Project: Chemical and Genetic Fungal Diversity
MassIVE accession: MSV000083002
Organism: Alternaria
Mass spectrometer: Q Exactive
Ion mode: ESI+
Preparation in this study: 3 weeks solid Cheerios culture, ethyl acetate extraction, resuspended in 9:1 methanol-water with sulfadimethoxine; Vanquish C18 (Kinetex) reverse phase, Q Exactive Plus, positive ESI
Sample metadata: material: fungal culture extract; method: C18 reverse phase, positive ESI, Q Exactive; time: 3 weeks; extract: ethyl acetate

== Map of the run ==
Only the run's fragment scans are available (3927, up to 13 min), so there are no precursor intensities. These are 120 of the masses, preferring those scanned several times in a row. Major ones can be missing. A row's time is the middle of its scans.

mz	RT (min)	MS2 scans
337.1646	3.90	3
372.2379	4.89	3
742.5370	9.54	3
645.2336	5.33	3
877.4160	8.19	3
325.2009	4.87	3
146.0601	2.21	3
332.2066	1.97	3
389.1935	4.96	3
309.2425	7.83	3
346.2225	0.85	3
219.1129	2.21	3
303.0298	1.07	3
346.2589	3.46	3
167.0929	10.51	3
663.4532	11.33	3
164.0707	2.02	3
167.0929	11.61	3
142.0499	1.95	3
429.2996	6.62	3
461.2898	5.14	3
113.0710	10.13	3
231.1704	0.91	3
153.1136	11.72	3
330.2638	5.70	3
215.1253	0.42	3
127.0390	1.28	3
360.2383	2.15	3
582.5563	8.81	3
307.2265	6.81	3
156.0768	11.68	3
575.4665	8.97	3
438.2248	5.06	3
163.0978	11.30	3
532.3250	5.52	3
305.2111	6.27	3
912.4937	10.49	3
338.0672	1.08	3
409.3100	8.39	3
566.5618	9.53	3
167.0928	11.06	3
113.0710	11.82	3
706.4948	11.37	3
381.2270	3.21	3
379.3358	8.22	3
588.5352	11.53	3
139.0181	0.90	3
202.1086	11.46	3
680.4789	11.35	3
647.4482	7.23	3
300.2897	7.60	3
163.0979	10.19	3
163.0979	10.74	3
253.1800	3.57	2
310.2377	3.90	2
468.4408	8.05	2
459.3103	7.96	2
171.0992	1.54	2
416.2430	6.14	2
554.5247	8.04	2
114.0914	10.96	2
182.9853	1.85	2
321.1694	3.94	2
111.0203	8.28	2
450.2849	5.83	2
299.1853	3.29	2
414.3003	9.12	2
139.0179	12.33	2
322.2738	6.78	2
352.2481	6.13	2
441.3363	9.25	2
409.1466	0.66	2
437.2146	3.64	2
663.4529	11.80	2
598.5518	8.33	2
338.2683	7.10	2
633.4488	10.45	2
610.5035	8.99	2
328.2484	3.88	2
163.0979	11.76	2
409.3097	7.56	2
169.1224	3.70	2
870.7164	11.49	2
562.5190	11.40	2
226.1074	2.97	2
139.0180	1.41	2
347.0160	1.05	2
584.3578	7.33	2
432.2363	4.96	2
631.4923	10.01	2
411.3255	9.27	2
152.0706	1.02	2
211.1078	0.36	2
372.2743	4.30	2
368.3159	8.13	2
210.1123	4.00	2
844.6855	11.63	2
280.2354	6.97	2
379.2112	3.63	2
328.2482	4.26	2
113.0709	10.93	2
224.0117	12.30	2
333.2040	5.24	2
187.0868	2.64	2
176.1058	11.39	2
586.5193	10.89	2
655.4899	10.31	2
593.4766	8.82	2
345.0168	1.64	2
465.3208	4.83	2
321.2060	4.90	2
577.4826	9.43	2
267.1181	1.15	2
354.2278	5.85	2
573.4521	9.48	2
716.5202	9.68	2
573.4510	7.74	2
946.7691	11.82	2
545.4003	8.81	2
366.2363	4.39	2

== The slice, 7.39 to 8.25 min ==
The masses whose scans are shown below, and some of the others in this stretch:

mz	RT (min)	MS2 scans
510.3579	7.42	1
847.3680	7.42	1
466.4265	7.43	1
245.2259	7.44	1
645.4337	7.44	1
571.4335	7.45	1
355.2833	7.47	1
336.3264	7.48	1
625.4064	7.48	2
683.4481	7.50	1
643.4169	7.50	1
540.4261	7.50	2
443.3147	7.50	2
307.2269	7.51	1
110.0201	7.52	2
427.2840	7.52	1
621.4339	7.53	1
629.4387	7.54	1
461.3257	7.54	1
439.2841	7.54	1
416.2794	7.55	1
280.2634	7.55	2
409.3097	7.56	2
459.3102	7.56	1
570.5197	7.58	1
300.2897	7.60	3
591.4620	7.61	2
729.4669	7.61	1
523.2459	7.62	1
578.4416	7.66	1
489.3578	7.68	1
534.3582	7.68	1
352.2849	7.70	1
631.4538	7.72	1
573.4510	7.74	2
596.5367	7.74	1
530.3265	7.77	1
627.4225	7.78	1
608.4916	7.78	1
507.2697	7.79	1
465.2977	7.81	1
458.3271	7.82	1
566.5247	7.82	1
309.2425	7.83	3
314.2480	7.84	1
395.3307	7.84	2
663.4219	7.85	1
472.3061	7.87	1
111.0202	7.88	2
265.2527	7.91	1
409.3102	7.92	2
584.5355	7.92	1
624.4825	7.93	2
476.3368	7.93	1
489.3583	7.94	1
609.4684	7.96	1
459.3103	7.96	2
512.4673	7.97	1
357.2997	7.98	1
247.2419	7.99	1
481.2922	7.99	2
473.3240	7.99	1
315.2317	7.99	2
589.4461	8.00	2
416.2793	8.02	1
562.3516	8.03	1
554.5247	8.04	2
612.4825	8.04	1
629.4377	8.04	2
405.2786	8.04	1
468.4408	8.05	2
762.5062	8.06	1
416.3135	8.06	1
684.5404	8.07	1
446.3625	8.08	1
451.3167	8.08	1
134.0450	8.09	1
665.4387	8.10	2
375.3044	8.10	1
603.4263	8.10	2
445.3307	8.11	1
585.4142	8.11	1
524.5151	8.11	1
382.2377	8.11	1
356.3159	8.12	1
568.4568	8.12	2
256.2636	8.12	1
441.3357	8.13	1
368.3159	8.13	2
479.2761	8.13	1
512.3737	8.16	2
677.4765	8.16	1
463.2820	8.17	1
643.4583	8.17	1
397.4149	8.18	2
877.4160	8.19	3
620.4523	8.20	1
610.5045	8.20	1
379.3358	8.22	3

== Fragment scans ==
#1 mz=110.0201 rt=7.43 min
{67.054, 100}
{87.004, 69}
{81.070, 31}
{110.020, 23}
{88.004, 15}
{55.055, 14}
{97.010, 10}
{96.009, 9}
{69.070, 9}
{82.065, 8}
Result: Reads as inorganic or metal-containing ion. A better scan would help confirm this. (p = 0.89)

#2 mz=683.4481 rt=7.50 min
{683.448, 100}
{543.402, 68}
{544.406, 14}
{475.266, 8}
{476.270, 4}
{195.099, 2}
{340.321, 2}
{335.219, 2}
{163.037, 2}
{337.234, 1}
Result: Tentative composition C36H63N2O10+. This ion alone may not settle the call. (p = 0.75)

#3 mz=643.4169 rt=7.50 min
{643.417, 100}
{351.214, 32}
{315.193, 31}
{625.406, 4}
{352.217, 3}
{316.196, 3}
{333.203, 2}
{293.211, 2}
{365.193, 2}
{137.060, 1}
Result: Precursor loses H2O to 625.406. C36H60NaO8+; most likely C36H60O8 as [M+Na]+. No structure assigned. (p = 0.81)

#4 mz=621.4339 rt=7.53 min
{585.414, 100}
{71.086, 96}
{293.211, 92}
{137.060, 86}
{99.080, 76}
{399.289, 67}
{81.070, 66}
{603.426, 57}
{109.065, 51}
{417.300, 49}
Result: Elutes with scan 3, and together they fit one molecule, C36H60O8, as [M+Na]+ there and [M+H]+ here. From this scan alone: Precursor loses 2 H2O to 585.414. Small ions: 137.060 C8H9O2+, 109.065 C7H9O+, 99.080 C6H11O+, 81.070 C6H9+, 71.086 C5H11+. No confident formula. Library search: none.

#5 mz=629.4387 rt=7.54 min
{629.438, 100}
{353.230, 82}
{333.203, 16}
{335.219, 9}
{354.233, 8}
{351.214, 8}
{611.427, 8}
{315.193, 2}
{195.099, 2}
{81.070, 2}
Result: C36H62NaO7+; most likely C36H62O7 as [M+Na]+. No structure assigned. (p = 0.89)

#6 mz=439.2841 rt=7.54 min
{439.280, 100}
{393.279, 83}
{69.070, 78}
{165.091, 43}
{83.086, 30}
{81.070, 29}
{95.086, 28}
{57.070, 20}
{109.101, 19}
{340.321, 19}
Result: Precursor loses CH2O2 to 393.279. Small ions: 165.091 C10H13O2+, 95.086 C7H11+, 83.086 C6H11+, 81.070 C6H9+, 69.070 C5H9+. No confident formula. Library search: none.

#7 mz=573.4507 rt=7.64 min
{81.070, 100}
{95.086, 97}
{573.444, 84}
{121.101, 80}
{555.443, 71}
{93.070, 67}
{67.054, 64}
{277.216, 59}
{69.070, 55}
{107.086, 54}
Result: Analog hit: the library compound | CC(=O)OC(C)(C)C1CCC(C)(C2CCC3(C)C2CCC2C4(C)CCC(O)C(C)(C)C4CCC23C)O1 | [M+H]+ | delta +70.0419 | +C4H6O. Ion C36H61O5+, neutral C36H60O5. The scaffold is a hypothesis.

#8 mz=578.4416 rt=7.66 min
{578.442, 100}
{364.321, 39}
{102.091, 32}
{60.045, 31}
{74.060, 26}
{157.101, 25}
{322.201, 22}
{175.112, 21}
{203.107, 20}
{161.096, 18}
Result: Tentative composition C34H60NO6+. (p = 0.84)

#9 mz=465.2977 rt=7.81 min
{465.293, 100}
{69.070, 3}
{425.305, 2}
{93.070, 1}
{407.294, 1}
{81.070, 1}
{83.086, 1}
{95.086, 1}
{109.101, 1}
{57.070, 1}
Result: Small ions: 95.086 C7H11+, 93.070 C7H9+, 83.086 C6H11+, 81.070 C6H9+, 69.070 C5H9+. No confident formula. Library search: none.

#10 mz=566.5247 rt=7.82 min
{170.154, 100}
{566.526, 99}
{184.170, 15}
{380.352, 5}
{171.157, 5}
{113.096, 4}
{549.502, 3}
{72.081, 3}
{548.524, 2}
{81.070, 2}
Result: C34H68N3O3+; most likely C34H67N3O3 as [M+H]+. No structure assigned. (p = 0.86) Class: Fatty Acyls.

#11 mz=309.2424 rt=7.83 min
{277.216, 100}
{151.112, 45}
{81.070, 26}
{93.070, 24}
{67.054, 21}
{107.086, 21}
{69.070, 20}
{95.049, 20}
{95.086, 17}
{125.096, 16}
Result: Precursor loses CH4O to 277.216. Probably FA 18:3;O methyl ester, C19H32O3, as [M+H]+. (p = 0.75)

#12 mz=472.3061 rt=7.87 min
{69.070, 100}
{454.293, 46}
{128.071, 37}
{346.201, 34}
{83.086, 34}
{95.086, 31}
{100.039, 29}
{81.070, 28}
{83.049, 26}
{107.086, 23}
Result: The ion is C28H42NO5+. (p = 0.99)

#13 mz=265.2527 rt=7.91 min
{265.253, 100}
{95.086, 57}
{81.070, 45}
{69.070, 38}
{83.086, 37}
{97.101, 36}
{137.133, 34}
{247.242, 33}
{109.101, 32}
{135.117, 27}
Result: The ion is C18H33O+. (p = 1.00)

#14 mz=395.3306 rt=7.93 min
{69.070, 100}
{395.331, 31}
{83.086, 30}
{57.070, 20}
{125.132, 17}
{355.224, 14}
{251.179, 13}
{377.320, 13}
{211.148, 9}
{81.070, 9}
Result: C28H43O+; most likely C28H42O as [M+H]+. No structure assigned. (p = 0.77).
Chance of each structure:
  CC(C)C(C)C=CC(C)C1CC=C2C3=C(CCC21C)C1(C)CCC(O)CC1=CC3 as [M+H]+, p=0.34
  Cerevisterol, CC(C)C(C)C=CC(C)C1CCC2C3=CC(O)C4(O)CC(O)CCC4(C)C3CCC21C as [M+H-2H2O]+, p=0.14
  other, p=0.52

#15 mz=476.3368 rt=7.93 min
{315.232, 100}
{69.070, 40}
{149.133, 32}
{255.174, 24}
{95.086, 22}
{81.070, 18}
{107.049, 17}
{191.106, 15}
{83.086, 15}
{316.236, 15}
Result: Tentative composition C28H46NO5+. (p = 0.81)

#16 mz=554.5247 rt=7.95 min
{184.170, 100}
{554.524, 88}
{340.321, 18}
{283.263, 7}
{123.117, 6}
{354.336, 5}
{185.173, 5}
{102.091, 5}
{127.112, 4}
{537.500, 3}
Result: Tentative composition C33H68N3O3+. This ion alone may not settle the call. (p = 0.64)

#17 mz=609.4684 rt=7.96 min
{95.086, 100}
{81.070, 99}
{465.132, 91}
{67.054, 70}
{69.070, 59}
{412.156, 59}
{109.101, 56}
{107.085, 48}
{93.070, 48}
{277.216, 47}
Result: Small ions: 109.101 C8H13+, 95.086 C7H11+, 81.070 C6H9+, 69.070 C5H9+, 67.054 C5H7+. No confident formula. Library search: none.

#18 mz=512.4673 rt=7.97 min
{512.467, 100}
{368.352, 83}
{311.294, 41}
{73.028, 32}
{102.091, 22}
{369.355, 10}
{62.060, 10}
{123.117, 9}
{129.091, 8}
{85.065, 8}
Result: The ion is C31H62NO4+. (p = 0.97) Class: Fatty Acyls.

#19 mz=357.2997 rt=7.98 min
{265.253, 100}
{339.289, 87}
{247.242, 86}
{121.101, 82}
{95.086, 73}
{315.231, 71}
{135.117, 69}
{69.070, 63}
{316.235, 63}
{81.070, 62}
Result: Lipid MG 18:1 (C21H40O4, [M+H]+), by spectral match.

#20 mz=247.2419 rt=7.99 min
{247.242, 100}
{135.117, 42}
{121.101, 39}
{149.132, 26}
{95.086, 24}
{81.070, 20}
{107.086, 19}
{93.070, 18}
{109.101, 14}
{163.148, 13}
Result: The ion is C18H31+. (p = 1.00)

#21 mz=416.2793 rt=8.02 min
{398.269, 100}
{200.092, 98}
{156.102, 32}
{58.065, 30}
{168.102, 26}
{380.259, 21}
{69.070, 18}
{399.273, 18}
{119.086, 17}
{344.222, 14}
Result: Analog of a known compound (CCC(C)c1c(O)c(C(=O)C2C3C(C)CC(C)CC3C=CC2C2(C)OC2C)c(O)n1C); mass difference -14.0157, -CH2. Likely C25H37NO4, observed as [M+H]+. The formula is firmer than the structure.

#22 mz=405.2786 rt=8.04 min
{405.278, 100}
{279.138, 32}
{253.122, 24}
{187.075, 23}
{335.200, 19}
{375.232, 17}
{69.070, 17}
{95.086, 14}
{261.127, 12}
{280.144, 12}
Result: Tentative composition C28H37O2+. (p = 0.76)

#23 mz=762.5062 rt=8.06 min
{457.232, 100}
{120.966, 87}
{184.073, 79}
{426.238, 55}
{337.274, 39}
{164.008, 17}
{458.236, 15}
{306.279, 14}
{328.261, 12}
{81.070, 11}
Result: Tentative composition C41H74NNaO8P+. (p = 0.71)

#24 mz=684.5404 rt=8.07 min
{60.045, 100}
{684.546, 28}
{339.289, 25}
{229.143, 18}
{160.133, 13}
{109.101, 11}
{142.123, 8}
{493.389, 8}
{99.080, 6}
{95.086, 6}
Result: Probably HexCer 33:2;O2, C39H73NO8, as [M+H]+. (p = 0.82)

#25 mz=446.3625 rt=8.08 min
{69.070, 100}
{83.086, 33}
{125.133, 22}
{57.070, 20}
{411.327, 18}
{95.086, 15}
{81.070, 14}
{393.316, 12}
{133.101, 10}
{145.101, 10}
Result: C28H48NO3+; most likely C28H44O3 as [M+NH4]+. No structure assigned. (p = 0.98)

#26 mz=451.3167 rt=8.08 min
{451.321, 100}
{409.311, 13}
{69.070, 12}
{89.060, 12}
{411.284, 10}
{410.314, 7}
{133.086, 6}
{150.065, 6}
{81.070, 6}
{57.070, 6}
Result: Appears at about the same time as scan 25, and the two masses fit one molecule, C28H44O3, as [M+NH4]+ there and [M+Na]+ here. Going by this scan only: Small ions: 89.060 C4H9O2+, 81.070 C6H9+, 69.070 C5H9+, 57.070 C4H9+. No confident formula. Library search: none.

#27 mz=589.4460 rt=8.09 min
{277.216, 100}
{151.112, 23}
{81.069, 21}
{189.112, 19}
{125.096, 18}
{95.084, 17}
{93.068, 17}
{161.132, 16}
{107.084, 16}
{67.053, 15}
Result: The ion is C36H61O6+. (p = 0.99)

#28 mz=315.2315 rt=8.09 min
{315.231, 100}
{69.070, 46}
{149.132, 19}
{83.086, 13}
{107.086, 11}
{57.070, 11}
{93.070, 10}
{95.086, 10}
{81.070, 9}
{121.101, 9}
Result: The ion is C21H31O2+. (p = 1.00)

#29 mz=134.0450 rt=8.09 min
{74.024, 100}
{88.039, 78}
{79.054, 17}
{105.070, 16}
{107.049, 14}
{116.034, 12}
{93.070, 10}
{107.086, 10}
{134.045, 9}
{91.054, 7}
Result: Precursor loses H2O to 116.034, CH2O2 to 88.039, C2H4O2 to 74.024. [M+H]+ of C4H7NO4; best candidate, uncertain: Aspartic acid, NC(CC(=O)O)C(=O)O. (p = 0.56).
Chance of each structure for C4H7NO4 [M+H]+:
  Aspartic acid, NC(CC(=O)O)C(=O)O, p=0.56
  2-acetyloxy-2-aminoacetic acid, CC(=O)OC(N)C(=O)O, p=0.03
  other, p=0.41

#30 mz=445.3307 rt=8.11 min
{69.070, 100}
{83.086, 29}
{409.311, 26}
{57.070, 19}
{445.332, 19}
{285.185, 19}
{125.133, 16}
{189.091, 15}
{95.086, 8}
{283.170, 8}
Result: C28H45O4+; most likely C28H44O4 as [M+H]+. No structure assigned. (p = 0.92).
Chance of each structure for C28H44O4 [M+H]+:
  3beta,5alpha,9alpha-trihydroxyergosta-7,22-dien-6-one, CC(C)C(C)C=CC(C)C1CCC2C3=CC(=O)C4(O)CC(O)CCC4(C)C3(O)CCC21C, p=0.32
  CC(C)C(C)C=CC(C)C1CCC2C1(C)CCC1C23OOC2(C=C3O)CC(O)CCC12C, p=0.07
  5,9-Epidioxy-3-hydroxyergost-7-en-6-one, CC(C)C(C)CCC(C)C1CCC2C3=CC(=O)C45CC(O)CCC4(C)C3(CCC21C)OO5, p=0.04
  CC(C)C(C)C=CC(C)C1CCC2C1(C)CCC1C23OOC2(CC(O)CCC12C)C1OC13, p=0.03
  other, p=0.54

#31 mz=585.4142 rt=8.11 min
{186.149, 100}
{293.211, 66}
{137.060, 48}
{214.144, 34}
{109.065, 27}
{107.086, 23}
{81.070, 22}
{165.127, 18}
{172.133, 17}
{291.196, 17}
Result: Tentative composition C36H57O6+. (p = 0.63)

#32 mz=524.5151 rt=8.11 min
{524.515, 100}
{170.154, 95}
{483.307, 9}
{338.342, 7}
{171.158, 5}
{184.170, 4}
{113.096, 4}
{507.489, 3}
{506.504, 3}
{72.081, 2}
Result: C32H66N3O2+; most likely C32H65N3O2 as [M+H]+. No structure assigned. (p = 0.86) Class: Fatty Acyls.

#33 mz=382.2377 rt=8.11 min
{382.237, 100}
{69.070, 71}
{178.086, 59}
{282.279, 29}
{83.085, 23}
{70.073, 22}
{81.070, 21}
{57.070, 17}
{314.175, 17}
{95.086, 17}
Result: Precursor loses C5H8 to 314.175. The ion is C24H32NO3+. A better scan would help confirm this. (p = 0.93)

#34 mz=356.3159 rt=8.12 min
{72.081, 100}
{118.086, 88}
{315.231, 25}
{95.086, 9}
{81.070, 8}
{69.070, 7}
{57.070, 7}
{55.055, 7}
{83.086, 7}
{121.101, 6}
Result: C21H42NO3+; most likely C21H41NO3 as [M+H]+. No structure assigned. (p = 0.99) Class: Carboxylic acids and derivatives.

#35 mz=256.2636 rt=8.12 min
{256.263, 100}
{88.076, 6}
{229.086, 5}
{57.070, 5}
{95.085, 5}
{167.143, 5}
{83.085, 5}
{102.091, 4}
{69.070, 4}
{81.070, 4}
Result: The ion is C16H34NO+. (p = 0.99).
Chance of each structure for C16H33NO [M+H]+:
  Palmitamide, CCCCCCCCCCCCCCCC(N)=O, p=0.26
  other, p=0.74

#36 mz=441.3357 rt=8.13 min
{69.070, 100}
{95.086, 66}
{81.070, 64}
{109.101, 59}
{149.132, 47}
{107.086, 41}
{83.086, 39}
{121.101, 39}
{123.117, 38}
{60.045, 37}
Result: The ion is C29H45O3+. (p = 0.99) Class: Prenol lipids.

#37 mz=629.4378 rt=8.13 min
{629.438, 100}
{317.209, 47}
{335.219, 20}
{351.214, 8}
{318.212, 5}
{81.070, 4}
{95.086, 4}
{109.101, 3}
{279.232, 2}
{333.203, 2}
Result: C36H62NaO7+; most likely C36H62O7 as [M+Na]+. No structure assigned. (p = 0.73)

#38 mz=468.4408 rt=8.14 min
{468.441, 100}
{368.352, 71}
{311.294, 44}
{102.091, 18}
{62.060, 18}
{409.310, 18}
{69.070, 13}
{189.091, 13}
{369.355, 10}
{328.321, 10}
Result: C29H58NO3+; most likely C29H57NO3 as [M+H]+. No structure assigned. (p = 0.93).
Chance of each structure for C29H57NO3 [M+H]+:
  CCCCCCCCCCCCCCCCCC(=O)OCCN1C(C)(C)CC(O)CC1(C)C, p=0.49
  other, p=0.51

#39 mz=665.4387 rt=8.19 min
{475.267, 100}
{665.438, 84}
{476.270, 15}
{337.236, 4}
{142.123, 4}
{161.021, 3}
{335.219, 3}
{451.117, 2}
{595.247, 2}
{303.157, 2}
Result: The ion is C39H62NaO7+. This ion alone may not settle the call. (p = 0.96)

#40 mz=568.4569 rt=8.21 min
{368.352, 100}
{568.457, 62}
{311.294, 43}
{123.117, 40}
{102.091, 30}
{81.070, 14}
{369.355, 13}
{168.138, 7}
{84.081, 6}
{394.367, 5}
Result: C33H62NO6+; most likely C33H61NO6 as [M+H]+. No structure assigned. (p = 0.97).
Chance of each structure for C33H61NO6 [M+H]+:
  CCCCCCCCCCCCCCCCCC(=O)OCCN1C(C)(C)CC(OC(=O)CCC(=O)O)CC1(C)C (in silico), p=0.22
  other, p=0.78

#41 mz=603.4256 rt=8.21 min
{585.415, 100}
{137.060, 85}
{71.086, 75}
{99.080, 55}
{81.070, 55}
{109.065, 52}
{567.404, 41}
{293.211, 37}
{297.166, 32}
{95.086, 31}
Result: Tentative composition C36H59O7+. (p = 0.75)

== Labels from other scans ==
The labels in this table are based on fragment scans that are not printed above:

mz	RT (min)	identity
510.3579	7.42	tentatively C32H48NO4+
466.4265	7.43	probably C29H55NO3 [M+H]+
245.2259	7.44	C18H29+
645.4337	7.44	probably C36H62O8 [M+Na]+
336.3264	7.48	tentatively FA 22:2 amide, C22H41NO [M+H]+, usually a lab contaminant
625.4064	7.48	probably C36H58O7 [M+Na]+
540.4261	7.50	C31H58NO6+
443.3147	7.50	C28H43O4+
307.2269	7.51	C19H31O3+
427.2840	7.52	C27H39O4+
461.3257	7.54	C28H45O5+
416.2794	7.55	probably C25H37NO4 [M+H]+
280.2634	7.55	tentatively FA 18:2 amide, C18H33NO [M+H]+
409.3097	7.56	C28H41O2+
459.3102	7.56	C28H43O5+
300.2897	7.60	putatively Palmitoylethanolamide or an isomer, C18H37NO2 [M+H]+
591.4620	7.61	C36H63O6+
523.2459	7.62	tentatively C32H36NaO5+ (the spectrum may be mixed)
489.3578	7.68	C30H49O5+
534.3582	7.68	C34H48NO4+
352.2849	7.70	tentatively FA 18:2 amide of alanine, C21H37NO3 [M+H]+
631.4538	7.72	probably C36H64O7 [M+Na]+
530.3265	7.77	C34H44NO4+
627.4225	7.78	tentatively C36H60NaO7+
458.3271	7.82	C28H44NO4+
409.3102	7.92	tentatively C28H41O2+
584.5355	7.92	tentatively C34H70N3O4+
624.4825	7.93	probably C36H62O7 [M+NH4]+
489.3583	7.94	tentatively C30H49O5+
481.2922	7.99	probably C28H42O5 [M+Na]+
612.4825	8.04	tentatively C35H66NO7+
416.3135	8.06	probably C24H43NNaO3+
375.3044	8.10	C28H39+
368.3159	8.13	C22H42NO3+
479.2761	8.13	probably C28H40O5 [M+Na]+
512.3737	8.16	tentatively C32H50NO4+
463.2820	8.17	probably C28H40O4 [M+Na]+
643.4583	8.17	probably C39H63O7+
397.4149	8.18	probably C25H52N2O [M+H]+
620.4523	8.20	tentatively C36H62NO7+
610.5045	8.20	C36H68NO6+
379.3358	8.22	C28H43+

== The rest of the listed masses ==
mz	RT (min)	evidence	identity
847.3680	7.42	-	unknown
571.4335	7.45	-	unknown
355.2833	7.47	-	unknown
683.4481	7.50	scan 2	tentatively C36H63N2O10+
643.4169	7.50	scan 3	probably C36H60O8 [M+Na]+
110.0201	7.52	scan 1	probably an inorganic or metal-containing ion
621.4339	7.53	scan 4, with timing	probably [M+H]+ of the molecule that gives 643.4169 (C36H60O8)
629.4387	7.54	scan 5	probably C36H62O7 [M+Na]+
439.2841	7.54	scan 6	unknown
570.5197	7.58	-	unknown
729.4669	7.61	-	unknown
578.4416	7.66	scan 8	tentatively C34H60NO6+
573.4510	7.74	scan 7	probably C36H60O5 [M+H]+
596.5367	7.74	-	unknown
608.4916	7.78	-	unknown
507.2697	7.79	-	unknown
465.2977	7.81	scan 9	unknown
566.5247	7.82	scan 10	probably C34H67N3O3 [M+H]+
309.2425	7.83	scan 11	likely FA 18:3;O methyl ester, C19H32O3 [M+H]+
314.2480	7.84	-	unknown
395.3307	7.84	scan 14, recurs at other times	probably C28H42O [M+H]+ (perhaps background, or a peak's tail)
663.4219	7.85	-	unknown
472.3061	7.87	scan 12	C28H42NO5+
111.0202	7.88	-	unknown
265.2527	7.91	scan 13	C18H33O+
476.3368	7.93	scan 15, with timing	probably [M+NH4]+ of the molecule that gives 481.2922 (C28H42O5)
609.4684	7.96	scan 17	unknown
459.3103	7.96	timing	probably [M+H]+ of the molecule that gives 481.2922 (C28H42O5)
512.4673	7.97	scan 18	C31H62NO4+
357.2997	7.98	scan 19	putatively MG 18:1, C21H40O4 [M+H]+
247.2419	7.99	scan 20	C18H31+
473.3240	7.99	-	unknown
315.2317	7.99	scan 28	C21H31O2+
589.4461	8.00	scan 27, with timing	probably [M+H-H2O]+ of the molecule that gives 624.4825 (C36H62O7)
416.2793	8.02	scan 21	probably C25H37NO4 [M+H]+
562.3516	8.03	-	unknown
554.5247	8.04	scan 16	tentatively C33H68N3O3+
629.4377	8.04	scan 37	probably C36H62O7 [M+Na]+
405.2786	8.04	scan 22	tentatively C28H37O2+
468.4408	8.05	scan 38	probably C29H57NO3 [M+H]+
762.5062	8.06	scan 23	tentatively C41H74NNaO8P+
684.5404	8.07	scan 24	likely HexCer 33:2;O2, C39H73NO8 [M+H]+
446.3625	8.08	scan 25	probably C28H44O3 [M+NH4]+
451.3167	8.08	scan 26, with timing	probably [M+Na]+ of the molecule that gives 446.3625 (C28H44O3)
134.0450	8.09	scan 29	tentatively Aspartic acid, C4H7NO4 [M+H]+
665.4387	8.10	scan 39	probably C39H62NaO7+
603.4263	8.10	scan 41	tentatively C36H59O7+
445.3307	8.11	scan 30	probably C28H44O4 [M+H]+
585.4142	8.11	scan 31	tentatively C36H57O6+
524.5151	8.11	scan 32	probably C32H65N3O2 [M+H]+
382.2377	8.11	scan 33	probably C24H32NO3+
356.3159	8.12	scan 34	probably C21H41NO3 [M+H]+
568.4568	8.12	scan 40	probably C33H61NO6 [M+H]+
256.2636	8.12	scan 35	C16H34NO+
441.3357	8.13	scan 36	C29H45O3+
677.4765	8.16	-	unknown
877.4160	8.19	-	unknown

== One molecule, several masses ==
- At 7.50 min, 2 masses probably come from one molecule, C36H60O8: 643.4169 [M+Na]+ and 621.4339 [M+H]+.
- At 7.93 min, 2 masses probably come from one molecule, C36H62O7: 624.4825 [M+NH4]+ and 589.4461 [M+H-H2O]+.
- At 7.99 min, 3 masses probably come from one molecule, C28H42O5: 481.2922 [M+Na]+, 459.3103 [M+H]+ and 476.3368 [M+NH4]+.
- At 8.08 min, 2 masses probably come from one molecule, C28H44O3: 446.3625 [M+NH4]+ and 451.3167 [M+Na]+.